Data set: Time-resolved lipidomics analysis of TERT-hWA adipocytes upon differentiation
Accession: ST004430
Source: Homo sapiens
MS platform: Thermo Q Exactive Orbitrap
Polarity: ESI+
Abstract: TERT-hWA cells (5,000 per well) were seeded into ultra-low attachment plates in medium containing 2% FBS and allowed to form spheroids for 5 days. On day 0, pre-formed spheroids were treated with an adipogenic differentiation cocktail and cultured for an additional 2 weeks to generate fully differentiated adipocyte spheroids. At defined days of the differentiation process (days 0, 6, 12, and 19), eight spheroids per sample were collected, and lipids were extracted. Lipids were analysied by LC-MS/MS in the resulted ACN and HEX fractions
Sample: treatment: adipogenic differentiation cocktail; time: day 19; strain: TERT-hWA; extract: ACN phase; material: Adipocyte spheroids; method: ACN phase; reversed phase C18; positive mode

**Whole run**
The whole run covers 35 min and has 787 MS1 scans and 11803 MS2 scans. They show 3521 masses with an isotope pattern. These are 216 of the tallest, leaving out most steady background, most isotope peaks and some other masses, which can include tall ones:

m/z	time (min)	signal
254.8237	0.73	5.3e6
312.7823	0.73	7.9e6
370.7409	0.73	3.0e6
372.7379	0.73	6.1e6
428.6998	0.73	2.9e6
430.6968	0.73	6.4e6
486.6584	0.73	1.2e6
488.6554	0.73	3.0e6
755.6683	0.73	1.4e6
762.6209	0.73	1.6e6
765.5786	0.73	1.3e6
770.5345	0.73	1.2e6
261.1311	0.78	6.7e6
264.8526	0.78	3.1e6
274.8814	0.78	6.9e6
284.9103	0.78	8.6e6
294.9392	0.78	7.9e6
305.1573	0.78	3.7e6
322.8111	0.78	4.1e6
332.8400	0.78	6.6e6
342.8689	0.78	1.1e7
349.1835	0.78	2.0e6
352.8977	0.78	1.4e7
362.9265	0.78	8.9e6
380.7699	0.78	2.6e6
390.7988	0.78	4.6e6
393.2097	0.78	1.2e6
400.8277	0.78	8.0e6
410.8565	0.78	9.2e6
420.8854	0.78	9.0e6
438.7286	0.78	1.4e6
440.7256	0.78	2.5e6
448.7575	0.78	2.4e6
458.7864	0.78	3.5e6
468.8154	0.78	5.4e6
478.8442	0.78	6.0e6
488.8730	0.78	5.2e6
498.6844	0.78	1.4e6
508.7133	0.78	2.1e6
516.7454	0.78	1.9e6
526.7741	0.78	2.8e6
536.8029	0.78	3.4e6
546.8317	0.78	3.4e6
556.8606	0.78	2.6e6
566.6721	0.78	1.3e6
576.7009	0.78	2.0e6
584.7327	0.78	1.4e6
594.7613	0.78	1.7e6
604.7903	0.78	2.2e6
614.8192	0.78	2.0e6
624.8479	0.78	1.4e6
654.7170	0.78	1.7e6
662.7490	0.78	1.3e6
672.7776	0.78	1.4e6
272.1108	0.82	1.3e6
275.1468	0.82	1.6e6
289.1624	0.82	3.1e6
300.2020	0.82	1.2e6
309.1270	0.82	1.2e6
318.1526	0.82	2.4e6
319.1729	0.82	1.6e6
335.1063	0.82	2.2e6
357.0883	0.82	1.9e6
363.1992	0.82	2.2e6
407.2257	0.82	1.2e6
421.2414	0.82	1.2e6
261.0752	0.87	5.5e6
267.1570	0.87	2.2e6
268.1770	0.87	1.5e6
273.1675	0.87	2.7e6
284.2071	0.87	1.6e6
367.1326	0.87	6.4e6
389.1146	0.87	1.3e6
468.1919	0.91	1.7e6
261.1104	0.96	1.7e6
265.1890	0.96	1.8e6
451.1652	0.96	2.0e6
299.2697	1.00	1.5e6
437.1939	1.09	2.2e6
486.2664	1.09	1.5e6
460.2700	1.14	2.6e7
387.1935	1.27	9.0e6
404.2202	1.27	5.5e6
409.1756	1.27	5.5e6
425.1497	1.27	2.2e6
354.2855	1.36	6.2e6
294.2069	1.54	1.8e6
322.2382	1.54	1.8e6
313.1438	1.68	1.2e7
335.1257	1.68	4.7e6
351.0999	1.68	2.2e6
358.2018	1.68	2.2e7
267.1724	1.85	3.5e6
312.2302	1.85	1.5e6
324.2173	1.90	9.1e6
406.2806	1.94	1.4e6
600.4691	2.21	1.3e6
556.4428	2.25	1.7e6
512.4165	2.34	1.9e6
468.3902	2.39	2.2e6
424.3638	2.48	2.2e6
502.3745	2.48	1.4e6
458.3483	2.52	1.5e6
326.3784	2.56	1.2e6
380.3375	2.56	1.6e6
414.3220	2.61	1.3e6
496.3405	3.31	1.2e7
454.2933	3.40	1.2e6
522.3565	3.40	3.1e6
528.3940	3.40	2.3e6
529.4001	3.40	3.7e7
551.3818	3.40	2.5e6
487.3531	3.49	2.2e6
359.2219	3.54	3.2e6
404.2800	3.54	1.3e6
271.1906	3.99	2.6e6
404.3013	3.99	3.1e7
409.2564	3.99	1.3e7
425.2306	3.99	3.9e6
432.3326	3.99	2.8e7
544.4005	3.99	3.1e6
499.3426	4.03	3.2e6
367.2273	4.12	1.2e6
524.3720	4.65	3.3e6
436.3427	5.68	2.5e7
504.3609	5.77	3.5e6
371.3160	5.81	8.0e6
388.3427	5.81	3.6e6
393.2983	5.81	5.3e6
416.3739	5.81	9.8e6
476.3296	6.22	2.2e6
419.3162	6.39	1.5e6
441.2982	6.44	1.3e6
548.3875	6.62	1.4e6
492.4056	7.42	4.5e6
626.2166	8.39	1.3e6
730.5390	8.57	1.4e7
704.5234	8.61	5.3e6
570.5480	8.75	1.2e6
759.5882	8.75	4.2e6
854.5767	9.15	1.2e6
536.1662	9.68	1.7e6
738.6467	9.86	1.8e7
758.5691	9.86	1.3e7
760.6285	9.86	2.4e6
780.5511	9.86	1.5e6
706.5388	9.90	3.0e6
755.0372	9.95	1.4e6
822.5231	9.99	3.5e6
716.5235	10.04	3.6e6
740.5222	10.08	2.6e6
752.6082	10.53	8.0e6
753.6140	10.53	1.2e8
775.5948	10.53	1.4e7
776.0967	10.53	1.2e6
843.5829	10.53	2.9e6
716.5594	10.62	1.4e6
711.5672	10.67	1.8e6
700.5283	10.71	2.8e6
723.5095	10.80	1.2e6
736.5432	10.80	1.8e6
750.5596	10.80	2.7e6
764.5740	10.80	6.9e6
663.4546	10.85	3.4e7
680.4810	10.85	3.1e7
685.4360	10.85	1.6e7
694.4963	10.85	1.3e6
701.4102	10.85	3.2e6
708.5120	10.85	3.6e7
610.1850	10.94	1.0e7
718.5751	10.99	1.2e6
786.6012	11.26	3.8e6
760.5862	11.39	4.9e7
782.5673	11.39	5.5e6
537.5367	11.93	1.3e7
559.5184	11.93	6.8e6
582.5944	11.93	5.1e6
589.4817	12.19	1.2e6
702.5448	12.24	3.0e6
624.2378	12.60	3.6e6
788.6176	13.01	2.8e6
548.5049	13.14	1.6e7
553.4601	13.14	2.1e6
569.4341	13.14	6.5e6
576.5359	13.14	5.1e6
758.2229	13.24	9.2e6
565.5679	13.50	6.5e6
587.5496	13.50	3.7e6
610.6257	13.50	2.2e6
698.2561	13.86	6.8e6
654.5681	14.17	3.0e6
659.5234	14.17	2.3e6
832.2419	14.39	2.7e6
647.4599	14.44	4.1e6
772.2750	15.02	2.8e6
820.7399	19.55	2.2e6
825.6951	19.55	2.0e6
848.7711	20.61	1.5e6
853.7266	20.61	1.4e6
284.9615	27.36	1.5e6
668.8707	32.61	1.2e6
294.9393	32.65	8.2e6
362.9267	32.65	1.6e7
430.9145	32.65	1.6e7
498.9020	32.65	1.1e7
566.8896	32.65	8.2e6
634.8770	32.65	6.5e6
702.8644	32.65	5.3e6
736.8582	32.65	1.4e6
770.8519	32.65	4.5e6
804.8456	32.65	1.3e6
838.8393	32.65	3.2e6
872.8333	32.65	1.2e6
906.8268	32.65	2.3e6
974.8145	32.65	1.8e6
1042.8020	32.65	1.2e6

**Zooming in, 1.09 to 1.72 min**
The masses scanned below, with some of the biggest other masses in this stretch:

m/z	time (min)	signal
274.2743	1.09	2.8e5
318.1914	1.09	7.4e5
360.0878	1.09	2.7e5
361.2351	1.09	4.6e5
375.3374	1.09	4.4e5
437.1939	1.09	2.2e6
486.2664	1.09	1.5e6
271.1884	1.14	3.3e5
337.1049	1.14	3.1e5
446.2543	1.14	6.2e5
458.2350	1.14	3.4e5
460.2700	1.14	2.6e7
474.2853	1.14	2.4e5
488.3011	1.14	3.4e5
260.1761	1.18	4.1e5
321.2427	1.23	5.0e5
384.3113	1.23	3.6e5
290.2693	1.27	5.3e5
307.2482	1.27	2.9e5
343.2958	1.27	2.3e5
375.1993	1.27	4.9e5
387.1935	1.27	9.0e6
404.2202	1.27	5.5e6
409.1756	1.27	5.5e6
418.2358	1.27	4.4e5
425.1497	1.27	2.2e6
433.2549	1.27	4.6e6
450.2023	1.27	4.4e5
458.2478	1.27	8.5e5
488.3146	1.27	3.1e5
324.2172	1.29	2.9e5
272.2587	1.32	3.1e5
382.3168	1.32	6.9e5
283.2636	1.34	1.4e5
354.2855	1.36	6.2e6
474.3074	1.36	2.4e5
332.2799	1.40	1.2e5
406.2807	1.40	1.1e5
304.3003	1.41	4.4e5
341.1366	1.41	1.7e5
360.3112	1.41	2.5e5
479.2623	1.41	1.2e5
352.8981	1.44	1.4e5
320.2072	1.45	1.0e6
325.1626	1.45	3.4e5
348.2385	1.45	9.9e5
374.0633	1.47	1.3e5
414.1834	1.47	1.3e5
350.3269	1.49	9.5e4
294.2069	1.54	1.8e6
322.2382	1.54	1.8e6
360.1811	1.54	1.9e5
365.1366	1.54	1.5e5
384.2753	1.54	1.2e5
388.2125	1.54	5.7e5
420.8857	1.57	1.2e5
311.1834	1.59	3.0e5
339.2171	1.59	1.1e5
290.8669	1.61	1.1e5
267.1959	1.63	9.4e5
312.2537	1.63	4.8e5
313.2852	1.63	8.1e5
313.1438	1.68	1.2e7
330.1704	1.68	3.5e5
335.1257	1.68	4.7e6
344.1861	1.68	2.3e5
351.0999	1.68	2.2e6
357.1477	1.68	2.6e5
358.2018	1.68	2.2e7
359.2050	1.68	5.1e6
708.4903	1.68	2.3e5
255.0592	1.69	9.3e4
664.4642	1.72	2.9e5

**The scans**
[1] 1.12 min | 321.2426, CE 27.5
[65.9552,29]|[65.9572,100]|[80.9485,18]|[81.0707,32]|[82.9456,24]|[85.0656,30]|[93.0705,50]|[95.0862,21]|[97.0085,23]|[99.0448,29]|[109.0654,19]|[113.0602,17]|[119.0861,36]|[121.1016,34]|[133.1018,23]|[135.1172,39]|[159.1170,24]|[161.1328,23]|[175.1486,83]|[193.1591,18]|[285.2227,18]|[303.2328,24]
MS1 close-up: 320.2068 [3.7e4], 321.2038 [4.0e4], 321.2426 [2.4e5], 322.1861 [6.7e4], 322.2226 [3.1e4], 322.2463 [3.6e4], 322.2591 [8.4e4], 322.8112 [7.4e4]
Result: Composition C20H33O3+; not identified further. (p = 0.96).
Assigned peaks: 81.0707: C6H9+; 85.0656: C5H9O+; 93.0705: C7H9+; 95.0862: C7H11+; 99.0448: C5H7O2+; 109.0654: C7H9O+; 113.0602: C6H9O2+; 119.0861: C9H11+; 121.1016: C9H13+; 133.1018: C10H13+; 135.1172: C10H15+; 159.1170: C12H15+; 161.1328: C12H17+; 175.1486: C13H19+; 193.1591: C13H21O+; 285.2227: C20H29O+ (2 H2O lost); 303.2328: C20H31O2+ (H2O lost)

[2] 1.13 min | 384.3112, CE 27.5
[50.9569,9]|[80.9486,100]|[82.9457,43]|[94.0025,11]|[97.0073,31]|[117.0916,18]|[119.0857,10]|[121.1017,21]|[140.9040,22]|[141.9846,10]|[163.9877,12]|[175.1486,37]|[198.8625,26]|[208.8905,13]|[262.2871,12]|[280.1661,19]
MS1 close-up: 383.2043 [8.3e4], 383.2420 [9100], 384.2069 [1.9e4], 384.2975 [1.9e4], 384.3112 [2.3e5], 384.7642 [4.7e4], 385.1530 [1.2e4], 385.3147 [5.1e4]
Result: Ion formula probably C22H42NO4+. This spectrum alone may not be enough to confirm it. Much of the strong signal is not assigned to this ion.

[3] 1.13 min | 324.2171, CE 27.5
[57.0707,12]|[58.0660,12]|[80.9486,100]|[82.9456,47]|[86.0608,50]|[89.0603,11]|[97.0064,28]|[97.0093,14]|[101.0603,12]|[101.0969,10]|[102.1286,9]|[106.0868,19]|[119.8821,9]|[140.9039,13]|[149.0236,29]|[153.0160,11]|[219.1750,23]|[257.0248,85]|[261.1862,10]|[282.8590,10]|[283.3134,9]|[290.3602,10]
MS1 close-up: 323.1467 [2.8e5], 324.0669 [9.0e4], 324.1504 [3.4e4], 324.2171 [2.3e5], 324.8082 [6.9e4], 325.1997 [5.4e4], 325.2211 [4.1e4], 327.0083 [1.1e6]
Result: Ion formula probably C18H30NO4+. Much of the strong signal is not assigned to this ion.

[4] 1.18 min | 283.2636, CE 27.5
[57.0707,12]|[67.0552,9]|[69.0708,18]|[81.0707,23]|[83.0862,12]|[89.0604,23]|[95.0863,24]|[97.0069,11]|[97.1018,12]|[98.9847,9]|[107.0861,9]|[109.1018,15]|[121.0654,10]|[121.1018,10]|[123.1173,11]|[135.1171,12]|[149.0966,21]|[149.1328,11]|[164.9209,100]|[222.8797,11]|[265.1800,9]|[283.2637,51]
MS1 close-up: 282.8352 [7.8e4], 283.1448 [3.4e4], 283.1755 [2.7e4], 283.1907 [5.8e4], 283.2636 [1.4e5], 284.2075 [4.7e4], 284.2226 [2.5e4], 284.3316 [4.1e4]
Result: Likely formula C18H34O2 ([M+H]+, ion C18H35O2+). (p = 0.88) The spectrum may be mixed.
Assigned peaks: 57.0707: C4H9+; 67.0552: C5H7+; 69.0708: C5H9+; 81.0707: C6H9+; 83.0862: C6H11+; 95.0863: C7H11+; 97.1018: C7H13+; 107.0861: C8H11+; 109.1018: C8H13+; 121.1018: C9H13+; 123.1173: C9H15+; 135.1171: C10H15+; 149.1328: C11H17+; 283.2637: precursor

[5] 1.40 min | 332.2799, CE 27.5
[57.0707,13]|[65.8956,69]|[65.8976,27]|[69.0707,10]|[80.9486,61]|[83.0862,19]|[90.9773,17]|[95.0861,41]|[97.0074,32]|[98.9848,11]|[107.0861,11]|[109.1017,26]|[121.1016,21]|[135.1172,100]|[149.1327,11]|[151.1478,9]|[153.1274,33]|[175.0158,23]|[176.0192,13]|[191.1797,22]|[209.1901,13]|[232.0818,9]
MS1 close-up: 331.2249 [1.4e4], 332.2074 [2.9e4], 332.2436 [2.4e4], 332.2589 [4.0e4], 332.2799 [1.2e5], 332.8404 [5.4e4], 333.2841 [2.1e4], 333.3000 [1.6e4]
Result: Likely formula C18H34O4 ([M+NH4]+, ion C18H38NO4+). The spectrum may be mixed.

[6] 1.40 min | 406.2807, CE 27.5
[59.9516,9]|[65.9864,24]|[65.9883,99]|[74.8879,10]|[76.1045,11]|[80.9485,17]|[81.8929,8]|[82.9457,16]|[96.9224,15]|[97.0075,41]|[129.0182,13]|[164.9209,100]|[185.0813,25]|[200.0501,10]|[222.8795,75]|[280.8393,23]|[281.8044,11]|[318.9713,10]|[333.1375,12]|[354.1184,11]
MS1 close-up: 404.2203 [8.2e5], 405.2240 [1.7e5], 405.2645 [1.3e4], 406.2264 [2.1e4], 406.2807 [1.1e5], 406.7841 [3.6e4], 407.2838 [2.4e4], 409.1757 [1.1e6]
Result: Ion formula probably C20H40NO7+. This spectrum alone may not be enough to confirm it. Much of the strong signal is not assigned to this ion.

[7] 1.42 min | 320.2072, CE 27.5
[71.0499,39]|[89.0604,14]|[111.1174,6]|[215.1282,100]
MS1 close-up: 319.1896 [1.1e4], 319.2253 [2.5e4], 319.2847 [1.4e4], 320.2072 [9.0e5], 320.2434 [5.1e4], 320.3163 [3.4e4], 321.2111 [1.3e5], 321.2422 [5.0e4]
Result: Likely Tributyrin (C4:0), CCCC(=O)OCC(COC(=O)CCC)OC(=O)CCC (C15H26O6, [M+NH4]+). (p = 0.80).
Assigned peaks: 71.0499: C4H7O+ from *C(=O)CCC; 89.0604: C4H9O2+ from *OC(=O)CCC; 111.1174: C8H15+; 215.1282: C11H19O4+
Candidates for C15H26O6 [M+NH4]+, with the chance of each: 0.80 Tributyrin (C4:0), CCCC(=O)OCC(COC(=O)CCC)OC(=O)CCC; 0.04 2,3-bis(2-methylpropanoyloxy)propyl 2-methylpropanoate, CC(C)C(=O)OCC(COC(=O)C(C)C)OC(=O)C(C)C; 0.16 other

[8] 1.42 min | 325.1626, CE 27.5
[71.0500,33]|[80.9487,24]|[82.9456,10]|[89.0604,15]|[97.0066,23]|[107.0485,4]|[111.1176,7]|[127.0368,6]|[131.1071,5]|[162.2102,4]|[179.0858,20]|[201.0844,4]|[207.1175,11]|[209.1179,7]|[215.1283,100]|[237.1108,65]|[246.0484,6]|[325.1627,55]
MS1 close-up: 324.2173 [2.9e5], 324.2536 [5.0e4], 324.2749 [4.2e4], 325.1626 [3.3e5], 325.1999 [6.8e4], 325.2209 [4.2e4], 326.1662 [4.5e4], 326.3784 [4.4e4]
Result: Elutes with scan 7, and together they fit one molecule, C15H26O6, as [M+NH4]+ there and [M+Na]+ here. Likely Tributyrin (C4:0), CCCC(=O)OCC(COC(=O)CCC)OC(=O)CCC (C15H26O6, [M+Na]+). (p = 0.84). Likely class: Glycerolipids.
Assigned peaks: 71.0500: C4H7O+ from *C(=O)CCC; 89.0604: C4H9O2+ from *OC(=O)CCC; 107.0485: C7H7O+; 111.1176: C8H15+; 127.0368: C4H8NaO3+; 131.1071: C7H15O2+; 209.1179: C12H17O3+; 215.1283: C11H19O4+; 237.1108: C11H18NaO4+ (C4H8O2 lost); 325.1627: precursor
Candidates for C15H26O6 [M+Na]+, with the chance of each: 0.84 Tributyrin (C4:0), CCCC(=O)OCC(COC(=O)CCC)OC(=O)CCC; 0.04 1,1-di(butanoyloxy)propyl butanoate, CCCC(=O)OC(CC)(OC(=O)CCC)OC(=O)CCC; 0.03 2,3-bis(2-methylpropanoyloxy)propyl 2-methylpropanoate, CC(C)C(=O)OCC(COC(=O)C(C)C)OC(=O)C(C)C; 0.09 other

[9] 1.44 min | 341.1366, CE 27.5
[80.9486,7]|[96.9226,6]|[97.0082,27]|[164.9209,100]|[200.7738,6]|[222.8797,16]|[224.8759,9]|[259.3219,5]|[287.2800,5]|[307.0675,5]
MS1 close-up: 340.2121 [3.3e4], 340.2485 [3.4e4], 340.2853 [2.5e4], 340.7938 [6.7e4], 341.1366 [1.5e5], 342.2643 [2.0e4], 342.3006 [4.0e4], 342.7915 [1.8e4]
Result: Elutes with scan 7, and together they fit one molecule, C15H26O6, as [M+NH4]+ there and [M+K]+ here. So this ion is probably C15H26KO6+.

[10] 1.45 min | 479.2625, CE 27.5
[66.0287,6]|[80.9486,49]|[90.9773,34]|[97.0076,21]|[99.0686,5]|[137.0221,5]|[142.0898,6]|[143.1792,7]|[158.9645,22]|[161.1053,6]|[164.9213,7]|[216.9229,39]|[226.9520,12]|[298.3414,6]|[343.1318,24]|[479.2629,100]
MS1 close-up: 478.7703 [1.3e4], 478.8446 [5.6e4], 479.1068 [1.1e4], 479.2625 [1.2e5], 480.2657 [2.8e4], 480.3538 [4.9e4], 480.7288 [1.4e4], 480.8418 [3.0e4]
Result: Ion formula probably C24H40NaO8+. Another ion of the same compound would help confirm this. Much of the strong signal is not assigned to this ion.

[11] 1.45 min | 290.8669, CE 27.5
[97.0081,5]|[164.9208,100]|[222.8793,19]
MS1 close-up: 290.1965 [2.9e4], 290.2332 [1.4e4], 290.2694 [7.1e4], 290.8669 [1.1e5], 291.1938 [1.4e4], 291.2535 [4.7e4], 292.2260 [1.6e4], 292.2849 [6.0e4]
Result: Reads as inorganic or metal-containing ion. (p = 0.80) The spectrum may be mixed.

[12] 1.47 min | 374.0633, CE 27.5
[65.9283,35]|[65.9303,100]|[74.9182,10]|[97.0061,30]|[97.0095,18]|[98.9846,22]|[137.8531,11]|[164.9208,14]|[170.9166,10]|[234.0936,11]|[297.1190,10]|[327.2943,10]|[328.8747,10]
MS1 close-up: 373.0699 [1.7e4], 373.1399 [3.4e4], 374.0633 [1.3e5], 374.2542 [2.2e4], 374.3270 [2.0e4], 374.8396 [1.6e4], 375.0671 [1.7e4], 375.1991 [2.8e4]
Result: Reads as inorganic or metal-containing ion. This scan alone may not settle the call. (p = 0.78)

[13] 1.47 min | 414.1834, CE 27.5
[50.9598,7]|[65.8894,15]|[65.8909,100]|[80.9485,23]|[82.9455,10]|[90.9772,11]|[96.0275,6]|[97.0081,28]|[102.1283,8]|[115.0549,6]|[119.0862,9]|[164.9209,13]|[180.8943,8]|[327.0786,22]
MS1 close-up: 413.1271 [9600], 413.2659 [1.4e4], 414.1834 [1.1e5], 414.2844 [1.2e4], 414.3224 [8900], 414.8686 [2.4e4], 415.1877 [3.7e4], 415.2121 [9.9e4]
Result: Fragments with one fitting formula: 119.0862 C9H11+, 115.0549 C9H7+, 102.1283 C6H16N+.

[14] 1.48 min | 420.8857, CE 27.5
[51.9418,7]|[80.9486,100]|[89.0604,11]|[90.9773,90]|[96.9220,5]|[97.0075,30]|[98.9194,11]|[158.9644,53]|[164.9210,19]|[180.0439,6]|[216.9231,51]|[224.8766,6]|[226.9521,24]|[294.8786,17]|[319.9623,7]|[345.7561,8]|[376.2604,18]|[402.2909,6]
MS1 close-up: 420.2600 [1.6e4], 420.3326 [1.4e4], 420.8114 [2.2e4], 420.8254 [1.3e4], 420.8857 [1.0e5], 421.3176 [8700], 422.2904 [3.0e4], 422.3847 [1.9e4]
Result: Reads as inorganic or metal-containing ion. (p = 0.80)

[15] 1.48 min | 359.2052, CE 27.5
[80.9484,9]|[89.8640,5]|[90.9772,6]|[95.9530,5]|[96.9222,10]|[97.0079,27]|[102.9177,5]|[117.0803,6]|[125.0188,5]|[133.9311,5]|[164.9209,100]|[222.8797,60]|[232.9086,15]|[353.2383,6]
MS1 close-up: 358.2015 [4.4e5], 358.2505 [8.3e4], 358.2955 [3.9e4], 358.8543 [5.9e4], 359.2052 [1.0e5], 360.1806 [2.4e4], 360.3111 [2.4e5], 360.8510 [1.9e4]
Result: Ion formula probably C21H28NO4+. The selected precursor is its M+1 isotope peak. The spectrum may be mixed.

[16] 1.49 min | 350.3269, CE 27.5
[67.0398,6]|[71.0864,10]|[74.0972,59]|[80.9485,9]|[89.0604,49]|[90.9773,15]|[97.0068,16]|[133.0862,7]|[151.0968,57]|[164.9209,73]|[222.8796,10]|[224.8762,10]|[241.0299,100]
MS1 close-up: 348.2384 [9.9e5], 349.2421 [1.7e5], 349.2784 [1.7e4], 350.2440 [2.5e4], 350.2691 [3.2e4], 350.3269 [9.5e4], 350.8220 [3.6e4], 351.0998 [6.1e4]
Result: Ion formula probably C19H44NO4+. Much of the strong signal is not assigned to this ion. The spectrum may be mixed.

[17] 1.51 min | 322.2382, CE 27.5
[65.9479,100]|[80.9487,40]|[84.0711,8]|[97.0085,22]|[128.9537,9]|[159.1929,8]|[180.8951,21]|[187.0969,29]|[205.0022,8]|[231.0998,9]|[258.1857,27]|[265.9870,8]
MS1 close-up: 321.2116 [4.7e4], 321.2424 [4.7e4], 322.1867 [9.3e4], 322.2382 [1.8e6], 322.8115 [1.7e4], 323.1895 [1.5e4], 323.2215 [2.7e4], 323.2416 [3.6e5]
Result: Ion formula probably C19H32NO3+. This scan alone may not settle the call. Much of the strong signal is not assigned to this ion.

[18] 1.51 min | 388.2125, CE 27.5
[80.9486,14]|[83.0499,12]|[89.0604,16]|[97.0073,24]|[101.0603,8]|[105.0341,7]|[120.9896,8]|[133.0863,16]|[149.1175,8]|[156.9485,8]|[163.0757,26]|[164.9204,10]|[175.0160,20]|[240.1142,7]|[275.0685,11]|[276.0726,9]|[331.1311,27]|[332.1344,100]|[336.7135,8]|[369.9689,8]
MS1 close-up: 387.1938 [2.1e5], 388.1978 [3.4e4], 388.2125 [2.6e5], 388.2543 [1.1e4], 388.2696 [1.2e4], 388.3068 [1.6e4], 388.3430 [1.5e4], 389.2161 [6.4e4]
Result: Fragments with one fitting formula: 149.1175 C7H17O3+, 133.0863 C6H13O3+, 101.0603 C5H9O2+, 89.0604 C4H9O2+, 83.0499 C5H7O+. Often a marker: 133.0863 (polyethylene glycol unit), 89.0604 (polyethylene glycol unit); isomers are possible.

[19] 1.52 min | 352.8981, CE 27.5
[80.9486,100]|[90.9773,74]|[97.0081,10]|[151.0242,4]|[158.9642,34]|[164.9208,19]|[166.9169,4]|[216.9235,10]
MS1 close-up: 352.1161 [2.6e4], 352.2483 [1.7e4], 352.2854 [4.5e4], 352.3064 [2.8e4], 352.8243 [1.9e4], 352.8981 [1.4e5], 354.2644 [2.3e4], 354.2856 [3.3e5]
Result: Reads as inorganic or metal-containing ion. (p = 0.80)

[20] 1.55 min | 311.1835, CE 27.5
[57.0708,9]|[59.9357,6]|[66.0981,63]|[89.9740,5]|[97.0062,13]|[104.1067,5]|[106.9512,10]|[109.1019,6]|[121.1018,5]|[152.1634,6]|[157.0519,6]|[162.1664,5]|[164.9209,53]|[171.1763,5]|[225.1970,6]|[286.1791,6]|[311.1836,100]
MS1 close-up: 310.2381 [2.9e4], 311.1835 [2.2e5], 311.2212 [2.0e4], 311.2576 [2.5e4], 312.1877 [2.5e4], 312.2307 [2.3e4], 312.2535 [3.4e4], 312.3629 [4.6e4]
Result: Fragments with one fitting formula: 121.1018 C9H13+, 109.1019 C8H13+.

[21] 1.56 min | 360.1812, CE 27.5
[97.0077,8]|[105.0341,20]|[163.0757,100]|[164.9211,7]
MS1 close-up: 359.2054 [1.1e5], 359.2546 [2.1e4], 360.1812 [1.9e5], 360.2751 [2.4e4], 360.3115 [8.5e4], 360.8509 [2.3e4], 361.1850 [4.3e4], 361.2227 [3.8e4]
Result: Composition C20H26NO5+; not identified further. This scan alone may not settle the call. (p = 0.92).
Assigned peaks: 105.0341: C7H5O+; 163.0757: C10H11O2+

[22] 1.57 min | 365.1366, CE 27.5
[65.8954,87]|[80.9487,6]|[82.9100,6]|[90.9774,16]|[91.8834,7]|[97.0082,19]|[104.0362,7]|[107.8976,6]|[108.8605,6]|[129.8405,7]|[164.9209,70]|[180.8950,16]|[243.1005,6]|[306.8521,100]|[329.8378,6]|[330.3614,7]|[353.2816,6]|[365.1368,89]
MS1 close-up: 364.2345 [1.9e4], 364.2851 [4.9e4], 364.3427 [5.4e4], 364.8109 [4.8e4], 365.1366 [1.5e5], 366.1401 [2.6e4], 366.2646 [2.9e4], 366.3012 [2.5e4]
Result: Composition C20H22NaO5+; not identified further. Another ion of the same compound would help confirm this. Much of the strong signal is not assigned to this ion.

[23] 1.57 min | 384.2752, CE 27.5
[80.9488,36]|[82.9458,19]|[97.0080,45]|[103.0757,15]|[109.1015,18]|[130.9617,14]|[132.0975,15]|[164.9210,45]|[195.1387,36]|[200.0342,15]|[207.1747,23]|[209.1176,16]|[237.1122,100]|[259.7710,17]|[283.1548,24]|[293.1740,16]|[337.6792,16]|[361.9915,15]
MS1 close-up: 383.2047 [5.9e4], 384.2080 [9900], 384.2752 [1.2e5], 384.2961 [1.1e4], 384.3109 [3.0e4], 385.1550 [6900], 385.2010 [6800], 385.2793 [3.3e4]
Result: Fragments with one fitting formula: 109.1015 C8H13+, 103.0757 C5H11O2+.

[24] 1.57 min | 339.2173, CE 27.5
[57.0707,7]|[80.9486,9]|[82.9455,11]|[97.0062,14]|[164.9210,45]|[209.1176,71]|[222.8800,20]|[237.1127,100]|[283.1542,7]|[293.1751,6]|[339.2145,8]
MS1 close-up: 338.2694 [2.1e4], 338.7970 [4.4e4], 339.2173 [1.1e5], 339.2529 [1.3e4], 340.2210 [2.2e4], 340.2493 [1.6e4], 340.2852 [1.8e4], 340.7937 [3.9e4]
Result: Ion formula probably C19H31O5+. (p = 0.51).
Assigned peaks: 57.0707: C4H9+; 209.1176: C12H17O3+; 237.1127: C13H17O4+; 283.1542: C15H23O5+ (C4H8 lost); 293.1751: C17H25O4+ (C2H6O lost); 339.2145: precursor

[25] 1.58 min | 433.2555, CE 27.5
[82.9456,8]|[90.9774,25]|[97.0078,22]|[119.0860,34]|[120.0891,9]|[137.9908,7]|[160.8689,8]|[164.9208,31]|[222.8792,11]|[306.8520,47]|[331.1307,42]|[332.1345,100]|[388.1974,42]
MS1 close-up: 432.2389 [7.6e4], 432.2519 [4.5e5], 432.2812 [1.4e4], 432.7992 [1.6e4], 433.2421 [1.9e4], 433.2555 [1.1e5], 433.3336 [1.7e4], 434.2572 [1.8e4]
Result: Neutral losses: C2H7N to 388.1974. Fragments with one fitting formula: 119.0860 C9H11+.

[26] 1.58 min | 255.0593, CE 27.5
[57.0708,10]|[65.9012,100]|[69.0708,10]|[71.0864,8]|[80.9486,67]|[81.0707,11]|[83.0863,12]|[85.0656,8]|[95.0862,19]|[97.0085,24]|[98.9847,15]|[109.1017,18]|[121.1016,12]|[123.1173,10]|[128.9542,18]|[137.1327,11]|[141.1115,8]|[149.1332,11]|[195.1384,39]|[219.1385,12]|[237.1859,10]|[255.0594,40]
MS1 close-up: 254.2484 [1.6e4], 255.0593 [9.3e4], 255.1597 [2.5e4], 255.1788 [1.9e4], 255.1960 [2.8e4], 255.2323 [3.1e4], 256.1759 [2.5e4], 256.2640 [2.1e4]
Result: Unassigned. The spectrum may be mixed.

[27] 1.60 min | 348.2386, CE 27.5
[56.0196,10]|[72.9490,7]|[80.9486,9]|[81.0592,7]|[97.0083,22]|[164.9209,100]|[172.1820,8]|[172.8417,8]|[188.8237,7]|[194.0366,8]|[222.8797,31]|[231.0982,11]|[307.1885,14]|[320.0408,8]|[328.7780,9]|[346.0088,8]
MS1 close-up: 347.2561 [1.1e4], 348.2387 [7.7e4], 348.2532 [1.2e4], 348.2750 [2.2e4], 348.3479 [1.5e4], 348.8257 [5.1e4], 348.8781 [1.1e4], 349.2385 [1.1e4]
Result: Ion formula probably C17H34NO6+. This spectrum alone may not be enough to confirm it. Much of the strong signal is not assigned to this ion. The spectrum may be mixed.

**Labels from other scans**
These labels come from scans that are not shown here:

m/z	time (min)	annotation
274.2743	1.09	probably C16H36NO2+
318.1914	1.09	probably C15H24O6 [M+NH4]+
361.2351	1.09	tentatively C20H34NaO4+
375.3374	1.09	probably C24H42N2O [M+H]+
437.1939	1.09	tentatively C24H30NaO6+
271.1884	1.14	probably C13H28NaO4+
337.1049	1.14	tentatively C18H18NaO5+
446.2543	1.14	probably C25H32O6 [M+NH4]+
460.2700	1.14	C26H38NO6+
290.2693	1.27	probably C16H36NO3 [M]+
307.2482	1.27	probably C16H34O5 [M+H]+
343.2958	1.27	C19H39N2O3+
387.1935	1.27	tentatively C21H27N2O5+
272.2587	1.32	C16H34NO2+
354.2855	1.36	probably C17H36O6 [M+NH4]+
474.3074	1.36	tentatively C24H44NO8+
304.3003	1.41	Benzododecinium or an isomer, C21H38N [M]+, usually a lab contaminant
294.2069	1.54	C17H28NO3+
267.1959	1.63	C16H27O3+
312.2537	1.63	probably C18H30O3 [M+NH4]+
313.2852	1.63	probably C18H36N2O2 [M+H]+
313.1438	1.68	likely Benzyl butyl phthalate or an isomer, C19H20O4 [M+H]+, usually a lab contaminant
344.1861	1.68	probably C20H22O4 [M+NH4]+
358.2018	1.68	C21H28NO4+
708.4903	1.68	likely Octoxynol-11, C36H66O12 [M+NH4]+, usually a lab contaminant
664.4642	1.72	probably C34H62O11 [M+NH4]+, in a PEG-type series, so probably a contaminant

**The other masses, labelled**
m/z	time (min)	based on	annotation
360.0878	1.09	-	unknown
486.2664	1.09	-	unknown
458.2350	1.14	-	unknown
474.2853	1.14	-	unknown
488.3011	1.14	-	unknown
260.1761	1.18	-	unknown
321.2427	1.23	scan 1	C20H33O3+
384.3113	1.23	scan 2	tentatively C22H42NO4+ (the spectrum may be mixed)
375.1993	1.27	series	probably a PEG-type polymer or detergent, one of a series with steps of C2H4O
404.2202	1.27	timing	probably [M+NH4]+ of the molecule that gives 387.1935 (tentatively C21H26N2O5)
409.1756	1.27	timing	probably [M+Na]+ of the molecule that gives 387.1935 (tentatively C21H26N2O5)
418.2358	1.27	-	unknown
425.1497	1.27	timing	probably [M+K]+ of the molecule that gives 387.1935 (tentatively C21H26N2O5)
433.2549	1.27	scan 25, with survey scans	probably an isotope peak of 432.2516
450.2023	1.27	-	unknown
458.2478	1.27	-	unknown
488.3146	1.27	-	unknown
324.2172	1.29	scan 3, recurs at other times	tentatively C18H30NO4+ (the spectrum may be mixed) (perhaps background, or a peak's tail)
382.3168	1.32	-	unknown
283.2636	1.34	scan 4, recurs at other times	probably C18H34O2 [M+H]+ (the spectrum may be mixed) (perhaps background, or a peak's tail)
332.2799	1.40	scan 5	probably C18H34O4 [M+NH4]+ (the spectrum may be mixed)
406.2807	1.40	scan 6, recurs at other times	tentatively C20H40NO7+ (the spectrum may be mixed) (perhaps background, or a peak's tail)
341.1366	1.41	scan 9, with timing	probably [M+K]+ of the molecule that gives 320.2072 (likely Tributyrin (C4:0))
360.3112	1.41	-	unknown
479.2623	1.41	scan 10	tentatively C24H40NaO8+ (the spectrum may be mixed)
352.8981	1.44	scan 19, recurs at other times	probably an inorganic or metal-containing ion (perhaps background, or a peak's tail)
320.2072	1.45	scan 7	likely Tributyrin (C4:0), C15H26O6 [M+NH4]+
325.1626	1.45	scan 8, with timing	probably [M+Na]+ of the molecule that gives 320.2072 (likely Tributyrin (C4:0))
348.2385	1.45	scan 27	tentatively C17H34NO6+ (the spectrum may be mixed)
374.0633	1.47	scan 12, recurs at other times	probably an inorganic or metal-containing ion (perhaps background, or a peak's tail)
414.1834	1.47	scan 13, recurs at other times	unknown (perhaps background, or a peak's tail)
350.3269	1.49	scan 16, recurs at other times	tentatively C19H44NO4+ (the spectrum may be mixed) (perhaps background, or a peak's tail)
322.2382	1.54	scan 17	tentatively C19H32NO3+ (the spectrum may be mixed)
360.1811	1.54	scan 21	probably C20H26NO5+
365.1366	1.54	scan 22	probably C20H22NaO5+ (the spectrum may be mixed)
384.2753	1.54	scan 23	unknown
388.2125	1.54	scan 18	unknown
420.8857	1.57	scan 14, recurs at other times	probably an inorganic or metal-containing ion (perhaps background, or a peak's tail)
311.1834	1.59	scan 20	unknown
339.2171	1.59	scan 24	tentatively C19H31O5+
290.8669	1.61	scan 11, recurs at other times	probably an inorganic or metal-containing ion (perhaps background, or a peak's tail)
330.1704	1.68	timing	probably [M+NH4]+ of the molecule that gives 313.1438 (likely Benzyl butyl phthalate or an isomer), usually a lab contaminant
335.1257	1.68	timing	probably [M+Na]+ of the molecule that gives 313.1438 (likely Benzyl butyl phthalate or an isomer), usually a lab contaminant
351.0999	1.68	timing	probably [M+K]+ of the molecule that gives 313.1438 (likely Benzyl butyl phthalate or an isomer), usually a lab contaminant
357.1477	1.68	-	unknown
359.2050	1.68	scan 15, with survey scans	probably an isotope peak of 358.2018
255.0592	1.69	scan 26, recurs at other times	unknown (perhaps background, or a peak's tail)

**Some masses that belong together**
- At 1.27 min, 4 masses probably come from one molecule, C21H26N2O5: 387.1935 [M+H]+, 409.1756 [M+Na]+, 404.2202 [M+NH4]+ and 425.1497 [M+K]+.
- At 1.45 min, 3 masses probably come from one molecule, likely Tributyrin (C4:0) (C15H26O6): 320.2072 [M+NH4]+, 325.1626 [M+Na]+ and 341.1366 [M+K]+.
- At 1.68 min, 4 masses probably come from one molecule, likely Benzyl butyl phthalate or an isomer (C19H20O4), usually a lab contaminant: 313.1438 [M+H]+, 335.1257 [M+Na]+, 330.1704 [M+NH4]+ and 351.0999 [M+K]+.